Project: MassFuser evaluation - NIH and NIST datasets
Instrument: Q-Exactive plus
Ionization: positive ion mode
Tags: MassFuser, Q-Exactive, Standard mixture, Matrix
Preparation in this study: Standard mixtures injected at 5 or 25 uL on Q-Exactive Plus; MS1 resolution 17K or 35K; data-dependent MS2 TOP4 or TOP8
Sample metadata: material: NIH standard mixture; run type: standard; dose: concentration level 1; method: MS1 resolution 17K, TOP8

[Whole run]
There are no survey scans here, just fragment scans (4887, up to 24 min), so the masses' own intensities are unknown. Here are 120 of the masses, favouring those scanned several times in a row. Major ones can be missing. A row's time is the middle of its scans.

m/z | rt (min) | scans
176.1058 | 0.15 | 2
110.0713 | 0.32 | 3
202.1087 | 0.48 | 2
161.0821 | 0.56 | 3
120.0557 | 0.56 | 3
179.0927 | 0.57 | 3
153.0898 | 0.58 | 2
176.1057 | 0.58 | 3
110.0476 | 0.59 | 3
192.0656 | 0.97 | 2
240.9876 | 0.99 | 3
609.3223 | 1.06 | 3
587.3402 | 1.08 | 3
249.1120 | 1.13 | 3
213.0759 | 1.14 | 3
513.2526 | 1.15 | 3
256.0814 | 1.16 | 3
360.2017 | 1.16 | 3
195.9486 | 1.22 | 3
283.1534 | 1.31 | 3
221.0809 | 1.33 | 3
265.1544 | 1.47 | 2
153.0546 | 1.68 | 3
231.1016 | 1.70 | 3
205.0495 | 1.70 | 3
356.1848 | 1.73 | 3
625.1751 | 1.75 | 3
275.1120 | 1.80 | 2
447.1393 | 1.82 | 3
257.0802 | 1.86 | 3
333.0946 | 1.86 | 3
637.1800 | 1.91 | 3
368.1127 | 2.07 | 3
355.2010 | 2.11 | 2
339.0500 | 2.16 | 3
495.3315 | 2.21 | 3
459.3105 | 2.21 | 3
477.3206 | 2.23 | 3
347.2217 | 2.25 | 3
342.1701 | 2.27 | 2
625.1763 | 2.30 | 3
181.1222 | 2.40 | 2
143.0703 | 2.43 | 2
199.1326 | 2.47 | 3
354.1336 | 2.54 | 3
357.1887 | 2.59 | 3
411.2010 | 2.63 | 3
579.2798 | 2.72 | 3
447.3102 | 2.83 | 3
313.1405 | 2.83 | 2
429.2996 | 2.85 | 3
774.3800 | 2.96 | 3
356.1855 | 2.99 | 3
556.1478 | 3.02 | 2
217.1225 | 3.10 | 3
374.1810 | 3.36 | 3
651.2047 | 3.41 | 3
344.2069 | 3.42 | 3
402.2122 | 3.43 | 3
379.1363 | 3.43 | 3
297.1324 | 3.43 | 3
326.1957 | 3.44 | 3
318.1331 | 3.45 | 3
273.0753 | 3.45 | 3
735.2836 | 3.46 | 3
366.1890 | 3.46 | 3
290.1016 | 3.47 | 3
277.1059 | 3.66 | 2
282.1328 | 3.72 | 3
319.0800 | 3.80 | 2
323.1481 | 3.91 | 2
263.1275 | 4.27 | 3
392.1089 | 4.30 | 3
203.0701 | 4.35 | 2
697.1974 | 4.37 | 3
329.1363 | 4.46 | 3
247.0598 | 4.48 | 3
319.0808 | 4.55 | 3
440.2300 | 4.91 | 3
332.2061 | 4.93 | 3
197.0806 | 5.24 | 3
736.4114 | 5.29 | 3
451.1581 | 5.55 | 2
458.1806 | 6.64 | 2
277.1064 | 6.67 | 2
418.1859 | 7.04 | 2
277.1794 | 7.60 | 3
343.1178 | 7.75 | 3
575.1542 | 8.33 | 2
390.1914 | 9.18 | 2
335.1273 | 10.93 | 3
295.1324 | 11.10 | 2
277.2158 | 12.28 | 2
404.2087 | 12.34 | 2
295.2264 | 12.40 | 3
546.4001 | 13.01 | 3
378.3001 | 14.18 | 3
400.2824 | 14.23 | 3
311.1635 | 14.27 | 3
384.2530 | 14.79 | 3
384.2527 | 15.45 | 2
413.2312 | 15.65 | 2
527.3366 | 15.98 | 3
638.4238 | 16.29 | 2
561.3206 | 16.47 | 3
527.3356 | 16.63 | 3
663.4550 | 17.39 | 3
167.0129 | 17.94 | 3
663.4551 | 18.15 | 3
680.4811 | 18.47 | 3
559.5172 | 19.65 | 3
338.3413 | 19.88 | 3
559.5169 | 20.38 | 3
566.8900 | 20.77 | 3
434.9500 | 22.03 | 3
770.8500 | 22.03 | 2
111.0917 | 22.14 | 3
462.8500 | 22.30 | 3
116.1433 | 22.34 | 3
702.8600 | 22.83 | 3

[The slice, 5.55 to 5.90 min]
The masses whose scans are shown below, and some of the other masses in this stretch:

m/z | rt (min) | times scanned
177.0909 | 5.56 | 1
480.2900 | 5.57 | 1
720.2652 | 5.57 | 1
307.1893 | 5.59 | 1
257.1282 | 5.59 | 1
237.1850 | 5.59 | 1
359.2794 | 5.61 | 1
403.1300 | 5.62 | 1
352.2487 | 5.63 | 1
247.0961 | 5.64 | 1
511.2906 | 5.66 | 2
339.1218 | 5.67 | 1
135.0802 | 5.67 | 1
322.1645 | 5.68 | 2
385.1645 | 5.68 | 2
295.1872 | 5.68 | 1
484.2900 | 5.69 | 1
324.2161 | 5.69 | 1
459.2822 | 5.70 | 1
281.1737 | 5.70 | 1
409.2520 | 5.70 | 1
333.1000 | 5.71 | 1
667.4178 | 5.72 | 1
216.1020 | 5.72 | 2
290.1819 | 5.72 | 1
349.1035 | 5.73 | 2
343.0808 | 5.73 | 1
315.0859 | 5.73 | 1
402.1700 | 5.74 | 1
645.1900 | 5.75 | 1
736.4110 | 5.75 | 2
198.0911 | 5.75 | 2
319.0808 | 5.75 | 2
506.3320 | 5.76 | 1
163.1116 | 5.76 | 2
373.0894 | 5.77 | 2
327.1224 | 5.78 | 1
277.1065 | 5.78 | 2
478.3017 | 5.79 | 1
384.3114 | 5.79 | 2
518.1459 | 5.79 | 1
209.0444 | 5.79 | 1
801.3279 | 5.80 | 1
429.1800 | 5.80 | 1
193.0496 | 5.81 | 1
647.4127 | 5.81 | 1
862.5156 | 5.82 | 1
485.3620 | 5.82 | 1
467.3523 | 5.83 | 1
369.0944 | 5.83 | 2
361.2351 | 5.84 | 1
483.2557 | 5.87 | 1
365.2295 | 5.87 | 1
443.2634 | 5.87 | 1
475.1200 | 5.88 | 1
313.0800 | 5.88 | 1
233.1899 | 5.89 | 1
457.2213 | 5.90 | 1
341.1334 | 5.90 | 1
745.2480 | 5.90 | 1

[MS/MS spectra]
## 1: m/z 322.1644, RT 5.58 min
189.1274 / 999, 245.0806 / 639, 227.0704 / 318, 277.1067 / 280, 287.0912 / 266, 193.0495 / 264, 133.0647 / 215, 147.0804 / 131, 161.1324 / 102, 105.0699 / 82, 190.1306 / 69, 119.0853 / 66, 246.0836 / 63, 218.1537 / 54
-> Assigned product ions: 245.0806 C14H13O4+, 227.0704 C14H11O3+, 189.1274 C13H17O+. Best ion formula, uncertain: C17H24NO5+.

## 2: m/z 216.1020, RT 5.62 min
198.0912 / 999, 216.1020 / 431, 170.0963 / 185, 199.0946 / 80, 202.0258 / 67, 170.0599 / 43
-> Ion C13H14NO2+, likely [M+H]+ of C13H13NO2; structure open.

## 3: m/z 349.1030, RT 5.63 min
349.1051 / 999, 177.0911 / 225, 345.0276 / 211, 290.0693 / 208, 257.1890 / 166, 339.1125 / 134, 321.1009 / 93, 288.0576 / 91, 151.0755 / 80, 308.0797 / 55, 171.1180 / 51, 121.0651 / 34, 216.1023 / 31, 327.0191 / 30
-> Low-mass fragments fit 121.0651 C8H9O+.

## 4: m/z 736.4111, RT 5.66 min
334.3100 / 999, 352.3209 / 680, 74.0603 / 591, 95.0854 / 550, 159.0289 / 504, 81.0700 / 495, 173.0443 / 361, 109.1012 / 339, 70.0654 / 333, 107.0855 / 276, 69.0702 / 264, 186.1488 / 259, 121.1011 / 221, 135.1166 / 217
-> Best ion formula, uncertain: C35H62NO15+.

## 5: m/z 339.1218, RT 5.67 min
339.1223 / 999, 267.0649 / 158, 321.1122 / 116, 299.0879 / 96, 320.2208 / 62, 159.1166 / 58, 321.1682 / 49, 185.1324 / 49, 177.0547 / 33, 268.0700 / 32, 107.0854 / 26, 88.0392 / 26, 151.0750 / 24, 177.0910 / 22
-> Best ion formula, uncertain: C20H19O5+.
Ranked candidates for C20H18O5 [M+H]+:
- CC1(C)Oc2ccc(-c3coc4cc(O)ccc4c3=O)cc2CC1O: 0.10
- CC1(C)Oc2c(c(O)cc3occ(-c4ccccc4)c(=O)c23)CC1O: 0.03
- other: 0.87

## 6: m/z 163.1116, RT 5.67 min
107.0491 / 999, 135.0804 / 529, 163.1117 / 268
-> Fragment formulas: 135.0804 C9H11O+, 107.0491 C7H7O+. The ion is C11H15O+.
Ranked candidates for C11H16O2 [M+H-H2O]+:
- 1-(4-ethoxyphenyl)propan-1-ol, CCOc1ccc(C(O)CC)cc1: 0.18
- other: 0.82

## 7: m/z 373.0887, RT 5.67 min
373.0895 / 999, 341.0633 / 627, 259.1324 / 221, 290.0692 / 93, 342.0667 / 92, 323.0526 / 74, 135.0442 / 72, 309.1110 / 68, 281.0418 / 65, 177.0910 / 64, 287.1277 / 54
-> Ion C17H18NaO8+, likely [M+Na]+ of C17H18O8; structure open.

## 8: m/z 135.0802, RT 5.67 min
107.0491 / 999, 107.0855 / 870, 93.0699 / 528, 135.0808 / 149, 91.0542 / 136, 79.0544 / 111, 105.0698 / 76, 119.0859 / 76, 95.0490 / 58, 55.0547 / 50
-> Fragment formulas: 107.0855 C8H11+, 107.0491 C7H7O+, 93.0699 C7H9+. The ion is C9H11O+.

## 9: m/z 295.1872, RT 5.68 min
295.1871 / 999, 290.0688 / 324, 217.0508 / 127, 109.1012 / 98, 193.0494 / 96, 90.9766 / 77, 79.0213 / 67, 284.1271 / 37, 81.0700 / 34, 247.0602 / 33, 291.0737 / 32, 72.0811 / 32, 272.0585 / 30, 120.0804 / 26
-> Low-mass fragments fit 120.0804 C8H10N+, 109.1012 C8H13+, 81.0700 C6H9+, 72.0811 C4H10N+.

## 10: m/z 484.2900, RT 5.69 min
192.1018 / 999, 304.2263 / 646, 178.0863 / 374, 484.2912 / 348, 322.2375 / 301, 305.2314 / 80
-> [M+H]+ of C25H41NO8; a weak lead is COc1c(C)[nH]c2c(c1=O)C(CCCCCCC(C)OC1OC(CO)C(O)C(O)C1O)CCC2 or something close to it.
Ranked candidates for C25H41NO8 [M+H]+:
- COc1c(C)[nH]c2c(c1=O)C(CCCCCCC(C)OC1OC(CO)C(O)C(O)C1O)CCC2: 0.37
- CCCCCCCCC1CCC(OC2OC(CO)C(O)C(O)C2O)c2[nH]c(C)c(OC)c(=O)c21 (in silico): 0.03
- CCCC(CCCCC1CCCc2[nH]c(C)c(OC)c(=O)c21)OC1OC(CO)C(O)C(O)C1O (in silico): 0.03
- other: 0.57

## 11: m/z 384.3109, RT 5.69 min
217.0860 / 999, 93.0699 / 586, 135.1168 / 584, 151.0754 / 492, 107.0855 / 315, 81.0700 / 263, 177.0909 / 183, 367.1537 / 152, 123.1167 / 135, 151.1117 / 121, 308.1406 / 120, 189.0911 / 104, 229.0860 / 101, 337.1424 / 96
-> Best ion formula, uncertain: C22H42NO4+. This scan alone may not settle the call.

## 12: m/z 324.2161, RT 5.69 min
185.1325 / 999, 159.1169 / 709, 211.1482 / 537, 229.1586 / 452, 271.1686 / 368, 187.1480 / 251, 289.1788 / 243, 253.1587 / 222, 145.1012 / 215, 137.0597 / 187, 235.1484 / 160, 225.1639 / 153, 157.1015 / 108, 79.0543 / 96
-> The ion is C18H30NO4+.

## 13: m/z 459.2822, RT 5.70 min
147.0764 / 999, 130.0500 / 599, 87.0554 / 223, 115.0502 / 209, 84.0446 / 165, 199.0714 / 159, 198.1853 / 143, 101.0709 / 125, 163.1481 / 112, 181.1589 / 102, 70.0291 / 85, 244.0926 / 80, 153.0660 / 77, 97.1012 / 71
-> Fragments: 147.0764 C5H11N2O3+, 130.0500 C5H8NO3+, 87.0554 C3H7N2O+. Ion C21H39N4O7+, likely [M+H]+ of C21H38N4O7; structure open. Class: Carboxylic acids and derivatives.
Ranked candidates for C21H38N4O7 [M+H]+:
- CCCCCCCCCC(O)CC(=O)NC(CC(N)=O)C(=O)NC(CCC(N)=O)C(=O)O (in silico): 0.14
- CCCCCCCCCC(O)CC(=O)NC(CCC(N)=O)C(=O)NC(CC(N)=O)C(=O)O (in silico): 0.04
- other: 0.82

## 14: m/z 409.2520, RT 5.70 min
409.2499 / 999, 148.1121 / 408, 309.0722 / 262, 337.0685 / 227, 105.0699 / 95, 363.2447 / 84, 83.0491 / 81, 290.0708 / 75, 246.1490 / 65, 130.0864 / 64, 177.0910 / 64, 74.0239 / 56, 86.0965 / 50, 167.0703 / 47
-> Low-mass fragments fit 148.1121 C10H14N+, 130.0864 C6H12NO2+, 105.0699 C8H9+, 86.0965 C5H12N+, 74.0239 C2H4NO2+.

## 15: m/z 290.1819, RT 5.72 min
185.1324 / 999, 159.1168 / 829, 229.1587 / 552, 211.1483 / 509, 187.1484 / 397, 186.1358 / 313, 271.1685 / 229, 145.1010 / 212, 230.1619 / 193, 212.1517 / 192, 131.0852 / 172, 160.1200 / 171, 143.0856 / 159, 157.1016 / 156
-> Unknown.

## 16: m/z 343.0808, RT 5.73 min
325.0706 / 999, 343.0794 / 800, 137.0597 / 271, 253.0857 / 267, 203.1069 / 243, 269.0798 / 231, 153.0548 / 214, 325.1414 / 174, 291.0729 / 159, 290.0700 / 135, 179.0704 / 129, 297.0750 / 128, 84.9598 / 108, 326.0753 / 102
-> Assigned product ions: 325.0706 C18H13O6+, 137.0597 C8H9O2+. Ion C18H15O7+, likely [M+H]+ of C18H14O7; structure open.

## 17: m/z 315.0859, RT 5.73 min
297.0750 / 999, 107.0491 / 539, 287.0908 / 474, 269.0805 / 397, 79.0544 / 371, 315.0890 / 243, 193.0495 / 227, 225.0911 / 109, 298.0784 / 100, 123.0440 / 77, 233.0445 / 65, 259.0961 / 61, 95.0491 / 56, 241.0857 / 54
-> The ion is C17H15O6+.

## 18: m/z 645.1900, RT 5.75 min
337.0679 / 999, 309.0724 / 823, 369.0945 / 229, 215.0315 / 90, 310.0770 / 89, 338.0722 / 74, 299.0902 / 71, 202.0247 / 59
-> Formula candidates: C23H38N2O17P+, score 0.17.

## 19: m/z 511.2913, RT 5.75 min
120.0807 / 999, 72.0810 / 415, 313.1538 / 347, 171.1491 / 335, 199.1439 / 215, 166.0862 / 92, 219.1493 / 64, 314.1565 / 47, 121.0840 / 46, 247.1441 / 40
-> Peaks explained: 313.1538 C18H21N2O3+, 199.1439 C10H19N2O2+, 171.1491 C9H19N2O+, 166.0862 C9H12NO2+, 120.0807 C8H10N+, 72.0810 C4H10N+. Ion C28H39N4O5+, likely [M+H]+ of C28H38N4O5; structure open.
Ranked candidates for C28H38N4O5 [M+H]+:
- CC(C)C(N)C(=O)NC(C(=O)NC(Cc1ccccc1)C(=O)NC(Cc1ccccc1)C(=O)O)C(C)C (in silico): 0.20
- Bilaid A, CC(C)C(NC(=O)C(N)Cc1ccccc1)C(=O)NC(C(=O)NC(Cc1ccccc1)C(=O)O)C(C)C: 0.03
- other: 0.77

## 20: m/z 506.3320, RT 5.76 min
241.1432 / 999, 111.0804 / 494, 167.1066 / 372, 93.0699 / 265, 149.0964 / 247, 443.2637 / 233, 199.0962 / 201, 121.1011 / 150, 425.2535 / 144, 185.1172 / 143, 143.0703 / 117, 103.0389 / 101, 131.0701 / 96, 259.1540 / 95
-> Ion C25H48NO9+, likely [M+NH4]+ of C25H44O9; structure open.

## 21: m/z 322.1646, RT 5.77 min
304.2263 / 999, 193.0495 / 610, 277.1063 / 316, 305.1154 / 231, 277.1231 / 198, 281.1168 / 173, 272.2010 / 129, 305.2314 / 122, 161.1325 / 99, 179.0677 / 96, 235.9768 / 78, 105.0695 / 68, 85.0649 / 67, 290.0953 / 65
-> Best ion formula, uncertain: C17H24NO5+. This scan alone may not settle the call. Some main peaks are unassigned, so the spectrum may be mixed.

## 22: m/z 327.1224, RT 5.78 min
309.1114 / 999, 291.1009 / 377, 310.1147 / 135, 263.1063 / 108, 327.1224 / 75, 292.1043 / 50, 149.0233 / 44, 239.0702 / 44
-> The ion is C19H19O5+.

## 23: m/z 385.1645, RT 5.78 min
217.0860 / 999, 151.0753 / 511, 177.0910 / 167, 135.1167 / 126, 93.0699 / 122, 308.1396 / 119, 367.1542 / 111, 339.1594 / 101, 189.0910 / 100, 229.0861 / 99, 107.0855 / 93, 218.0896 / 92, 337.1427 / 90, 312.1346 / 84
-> The ion is C22H25O6+.

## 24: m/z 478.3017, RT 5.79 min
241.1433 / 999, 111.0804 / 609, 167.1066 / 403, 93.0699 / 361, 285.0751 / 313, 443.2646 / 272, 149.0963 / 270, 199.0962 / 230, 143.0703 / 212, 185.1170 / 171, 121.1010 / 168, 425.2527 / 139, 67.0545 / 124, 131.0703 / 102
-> Ion C23H44NO9+, likely [M+NH4]+ of C23H40O9; structure open.

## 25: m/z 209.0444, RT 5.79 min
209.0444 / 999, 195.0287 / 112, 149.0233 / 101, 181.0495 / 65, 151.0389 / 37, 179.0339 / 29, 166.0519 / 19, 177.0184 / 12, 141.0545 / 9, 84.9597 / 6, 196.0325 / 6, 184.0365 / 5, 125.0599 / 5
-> Fragments: 195.0287 C9H7O5+, 149.0233 C8H5O3+. The ion is C10H9O5+.

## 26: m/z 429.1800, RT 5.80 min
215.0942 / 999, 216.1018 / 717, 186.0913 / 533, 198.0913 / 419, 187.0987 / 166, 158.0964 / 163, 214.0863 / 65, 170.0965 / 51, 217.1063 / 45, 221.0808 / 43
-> Possibly a dimer of the ion at 215.0942. Formula candidates: C26H25N2O4+, score 0.41; C18H29N4O6S+, score 0.14. Low-mass fragments fit 170.0965 C12H12N+, 158.0964 C11H12N+.

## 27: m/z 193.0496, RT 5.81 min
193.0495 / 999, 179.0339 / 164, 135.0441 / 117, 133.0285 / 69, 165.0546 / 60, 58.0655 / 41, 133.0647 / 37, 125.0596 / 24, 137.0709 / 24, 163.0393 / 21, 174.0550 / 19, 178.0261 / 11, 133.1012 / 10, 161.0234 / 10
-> The ion is C10H9O4+.

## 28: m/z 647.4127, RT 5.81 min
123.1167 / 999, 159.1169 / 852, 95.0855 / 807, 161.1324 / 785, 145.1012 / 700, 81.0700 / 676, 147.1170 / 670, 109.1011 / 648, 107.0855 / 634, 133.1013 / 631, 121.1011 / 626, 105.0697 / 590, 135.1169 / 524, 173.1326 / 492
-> The ion is C37H59O9+.

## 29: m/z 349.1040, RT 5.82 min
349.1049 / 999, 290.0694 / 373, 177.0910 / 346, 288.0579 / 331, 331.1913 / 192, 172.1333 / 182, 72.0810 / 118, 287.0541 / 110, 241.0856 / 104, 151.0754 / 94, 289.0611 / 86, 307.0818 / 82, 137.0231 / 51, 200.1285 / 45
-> The ion is C19H18NaO5+. Another ion of the same compound would help confirm this.

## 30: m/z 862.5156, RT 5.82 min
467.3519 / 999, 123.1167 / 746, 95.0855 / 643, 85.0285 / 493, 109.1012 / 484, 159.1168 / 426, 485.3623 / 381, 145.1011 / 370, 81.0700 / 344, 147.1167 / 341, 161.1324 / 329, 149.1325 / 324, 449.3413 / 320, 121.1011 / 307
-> Ion C43H76NO16+, likely [M+NH4]+ of C43H72O16; structure open.
Ranked candidates for C43H72O16 [M+NH4]+:
- Cyclopassifloside III, CC(CCC(O)(COC1OC(CO)C(O)C(O)C1O)C(C)C)C1CCC2(C)C3CCC4C(C)(C(=O)OC5OC(CO)C(O)C(O)C5O)C(O)CC(O)C45CC35CCC12C: 0.17
- other: 0.83

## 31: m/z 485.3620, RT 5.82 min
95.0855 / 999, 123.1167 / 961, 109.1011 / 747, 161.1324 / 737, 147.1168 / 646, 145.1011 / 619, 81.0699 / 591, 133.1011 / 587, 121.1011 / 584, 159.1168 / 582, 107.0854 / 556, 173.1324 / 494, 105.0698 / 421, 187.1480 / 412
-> Assigned product ions: 123.1167 C9H15+, 109.1011 C8H13+, 95.0855 C7H11+. The ion is C31H49O4+.

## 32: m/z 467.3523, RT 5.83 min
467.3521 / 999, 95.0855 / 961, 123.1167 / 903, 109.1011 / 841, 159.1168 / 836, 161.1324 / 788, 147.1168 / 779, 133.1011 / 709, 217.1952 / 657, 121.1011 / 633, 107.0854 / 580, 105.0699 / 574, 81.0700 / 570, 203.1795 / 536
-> The ion is C31H47O3+.

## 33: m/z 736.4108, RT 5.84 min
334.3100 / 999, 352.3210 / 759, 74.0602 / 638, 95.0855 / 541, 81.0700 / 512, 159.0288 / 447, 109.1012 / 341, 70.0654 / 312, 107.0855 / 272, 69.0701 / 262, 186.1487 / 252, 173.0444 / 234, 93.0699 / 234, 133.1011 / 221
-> Best ion formula, uncertain: C35H62NO15+.

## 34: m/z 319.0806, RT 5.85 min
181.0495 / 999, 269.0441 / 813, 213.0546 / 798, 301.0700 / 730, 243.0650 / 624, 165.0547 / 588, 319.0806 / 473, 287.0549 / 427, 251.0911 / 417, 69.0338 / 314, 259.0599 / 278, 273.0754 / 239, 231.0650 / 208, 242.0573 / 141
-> Ion C16H15O7+, likely [M+H]+ of C16H14O7; structure open.
Ranked candidates for C16H14O7 [M+H]+:
- COC(=O)C1c2c(oc3cc(CO)cc(O)c3c2=O)C=CC1O: 0.37
- COC(=O)C12Oc3cc(CO)cc(O)c3C(=O)C1=CC=CC2O: 0.08
- other: 0.55

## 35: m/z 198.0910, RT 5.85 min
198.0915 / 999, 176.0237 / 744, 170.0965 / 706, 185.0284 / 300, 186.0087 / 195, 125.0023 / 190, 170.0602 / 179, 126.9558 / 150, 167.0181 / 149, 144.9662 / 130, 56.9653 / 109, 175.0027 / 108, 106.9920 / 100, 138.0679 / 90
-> This mass peaks at the same time as that of scan 2, and together they fit one molecule, C13H13NO2, as [M+H]+ there and [M+H-H2O]+ here. That would make the ion C13H12NO+.

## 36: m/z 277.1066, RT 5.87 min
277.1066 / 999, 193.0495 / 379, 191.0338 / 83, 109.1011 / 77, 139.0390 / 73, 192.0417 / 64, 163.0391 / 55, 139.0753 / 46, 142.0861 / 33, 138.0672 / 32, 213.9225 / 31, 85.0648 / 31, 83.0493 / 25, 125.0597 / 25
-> Assigned ions: 193.0495 C10H9O4+, 191.0338 C10H7O4+. Ion C15H17O5+, likely [M+H]+ of C15H16O5; structure open.

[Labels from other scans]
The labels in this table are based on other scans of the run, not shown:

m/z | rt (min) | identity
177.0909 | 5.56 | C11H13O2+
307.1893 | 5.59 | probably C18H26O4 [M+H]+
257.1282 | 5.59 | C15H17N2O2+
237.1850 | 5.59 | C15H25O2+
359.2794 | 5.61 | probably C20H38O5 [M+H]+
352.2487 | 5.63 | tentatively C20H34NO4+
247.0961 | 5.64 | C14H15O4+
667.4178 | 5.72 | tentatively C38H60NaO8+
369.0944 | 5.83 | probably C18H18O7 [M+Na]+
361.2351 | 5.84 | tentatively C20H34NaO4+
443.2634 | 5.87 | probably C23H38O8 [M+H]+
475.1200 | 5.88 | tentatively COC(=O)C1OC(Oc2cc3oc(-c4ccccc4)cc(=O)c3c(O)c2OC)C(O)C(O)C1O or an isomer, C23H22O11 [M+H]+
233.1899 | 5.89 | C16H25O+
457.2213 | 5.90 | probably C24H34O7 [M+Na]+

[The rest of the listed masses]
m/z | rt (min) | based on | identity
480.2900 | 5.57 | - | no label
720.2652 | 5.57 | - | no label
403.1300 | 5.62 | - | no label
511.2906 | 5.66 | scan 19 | probably C28H38N4O5 [M+H]+
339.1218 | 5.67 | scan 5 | tentatively C20H19O5+
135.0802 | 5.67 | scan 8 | C9H11O+
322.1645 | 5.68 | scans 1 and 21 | tentatively C17H24NO5+
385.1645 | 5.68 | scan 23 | C22H25O6+
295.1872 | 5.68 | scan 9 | no label
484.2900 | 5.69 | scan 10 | tentatively COc1c(C)[nH]c2c(c1=O)C(CCCCCCC(C)OC1OC(CO)C(O)C(O)C1O)CCC2 or an isomer, C25H41NO8 [M+H]+
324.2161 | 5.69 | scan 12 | C18H30NO4+
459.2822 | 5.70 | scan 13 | probably C21H38N4O7 [M+H]+
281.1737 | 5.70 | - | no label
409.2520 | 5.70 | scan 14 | no label
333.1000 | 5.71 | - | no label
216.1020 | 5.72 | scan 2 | probably C13H13NO2 [M+H]+
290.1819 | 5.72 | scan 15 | no label
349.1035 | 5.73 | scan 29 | probably C19H18NaO5+
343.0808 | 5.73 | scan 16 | probably C18H14O7 [M+H]+
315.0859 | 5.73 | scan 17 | C17H15O6+
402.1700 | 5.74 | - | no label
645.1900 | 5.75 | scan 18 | no label
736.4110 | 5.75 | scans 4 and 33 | tentatively C35H62NO15+
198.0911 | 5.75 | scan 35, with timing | probably [M+H-H2O]+ of the molecule that gives 216.1020 (C13H13NO2)
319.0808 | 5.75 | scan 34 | probably C16H14O7 [M+H]+
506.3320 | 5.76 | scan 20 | probably C25H44O9 [M+NH4]+
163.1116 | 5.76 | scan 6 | C11H15O+
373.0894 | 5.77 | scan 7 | probably C17H18O8 [M+Na]+
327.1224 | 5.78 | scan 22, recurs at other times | C19H19O5+ (perhaps background, or a peak's tail)
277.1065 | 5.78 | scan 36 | probably C15H16O5 [M+H]+
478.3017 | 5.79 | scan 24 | probably C23H40O9 [M+NH4]+
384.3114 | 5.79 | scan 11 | tentatively C22H42NO4+
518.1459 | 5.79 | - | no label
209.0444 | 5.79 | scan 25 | C10H9O5+
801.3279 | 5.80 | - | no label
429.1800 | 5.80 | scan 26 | no label
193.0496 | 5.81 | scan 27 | C10H9O4+
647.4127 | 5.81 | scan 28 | C37H59O9+
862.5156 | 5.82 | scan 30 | probably C43H72O16 [M+NH4]+
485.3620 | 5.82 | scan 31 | C31H49O4+
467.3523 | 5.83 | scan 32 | C31H47O3+
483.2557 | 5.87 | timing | probably [M+Na]+ of the molecule that gives 478.3017 (C23H40O9)
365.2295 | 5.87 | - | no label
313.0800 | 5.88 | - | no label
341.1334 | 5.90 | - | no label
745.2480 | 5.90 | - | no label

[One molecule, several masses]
- At 5.72 min, 2 masses probably come from one molecule, C13H13NO2: 216.1020 [M+H]+ and 198.0911 [M+H-H2O]+.
- At 5.79 min, 2 masses probably come from one molecule, C23H40O9: 478.3017 [M+NH4]+ and 483.2557 [M+Na]+.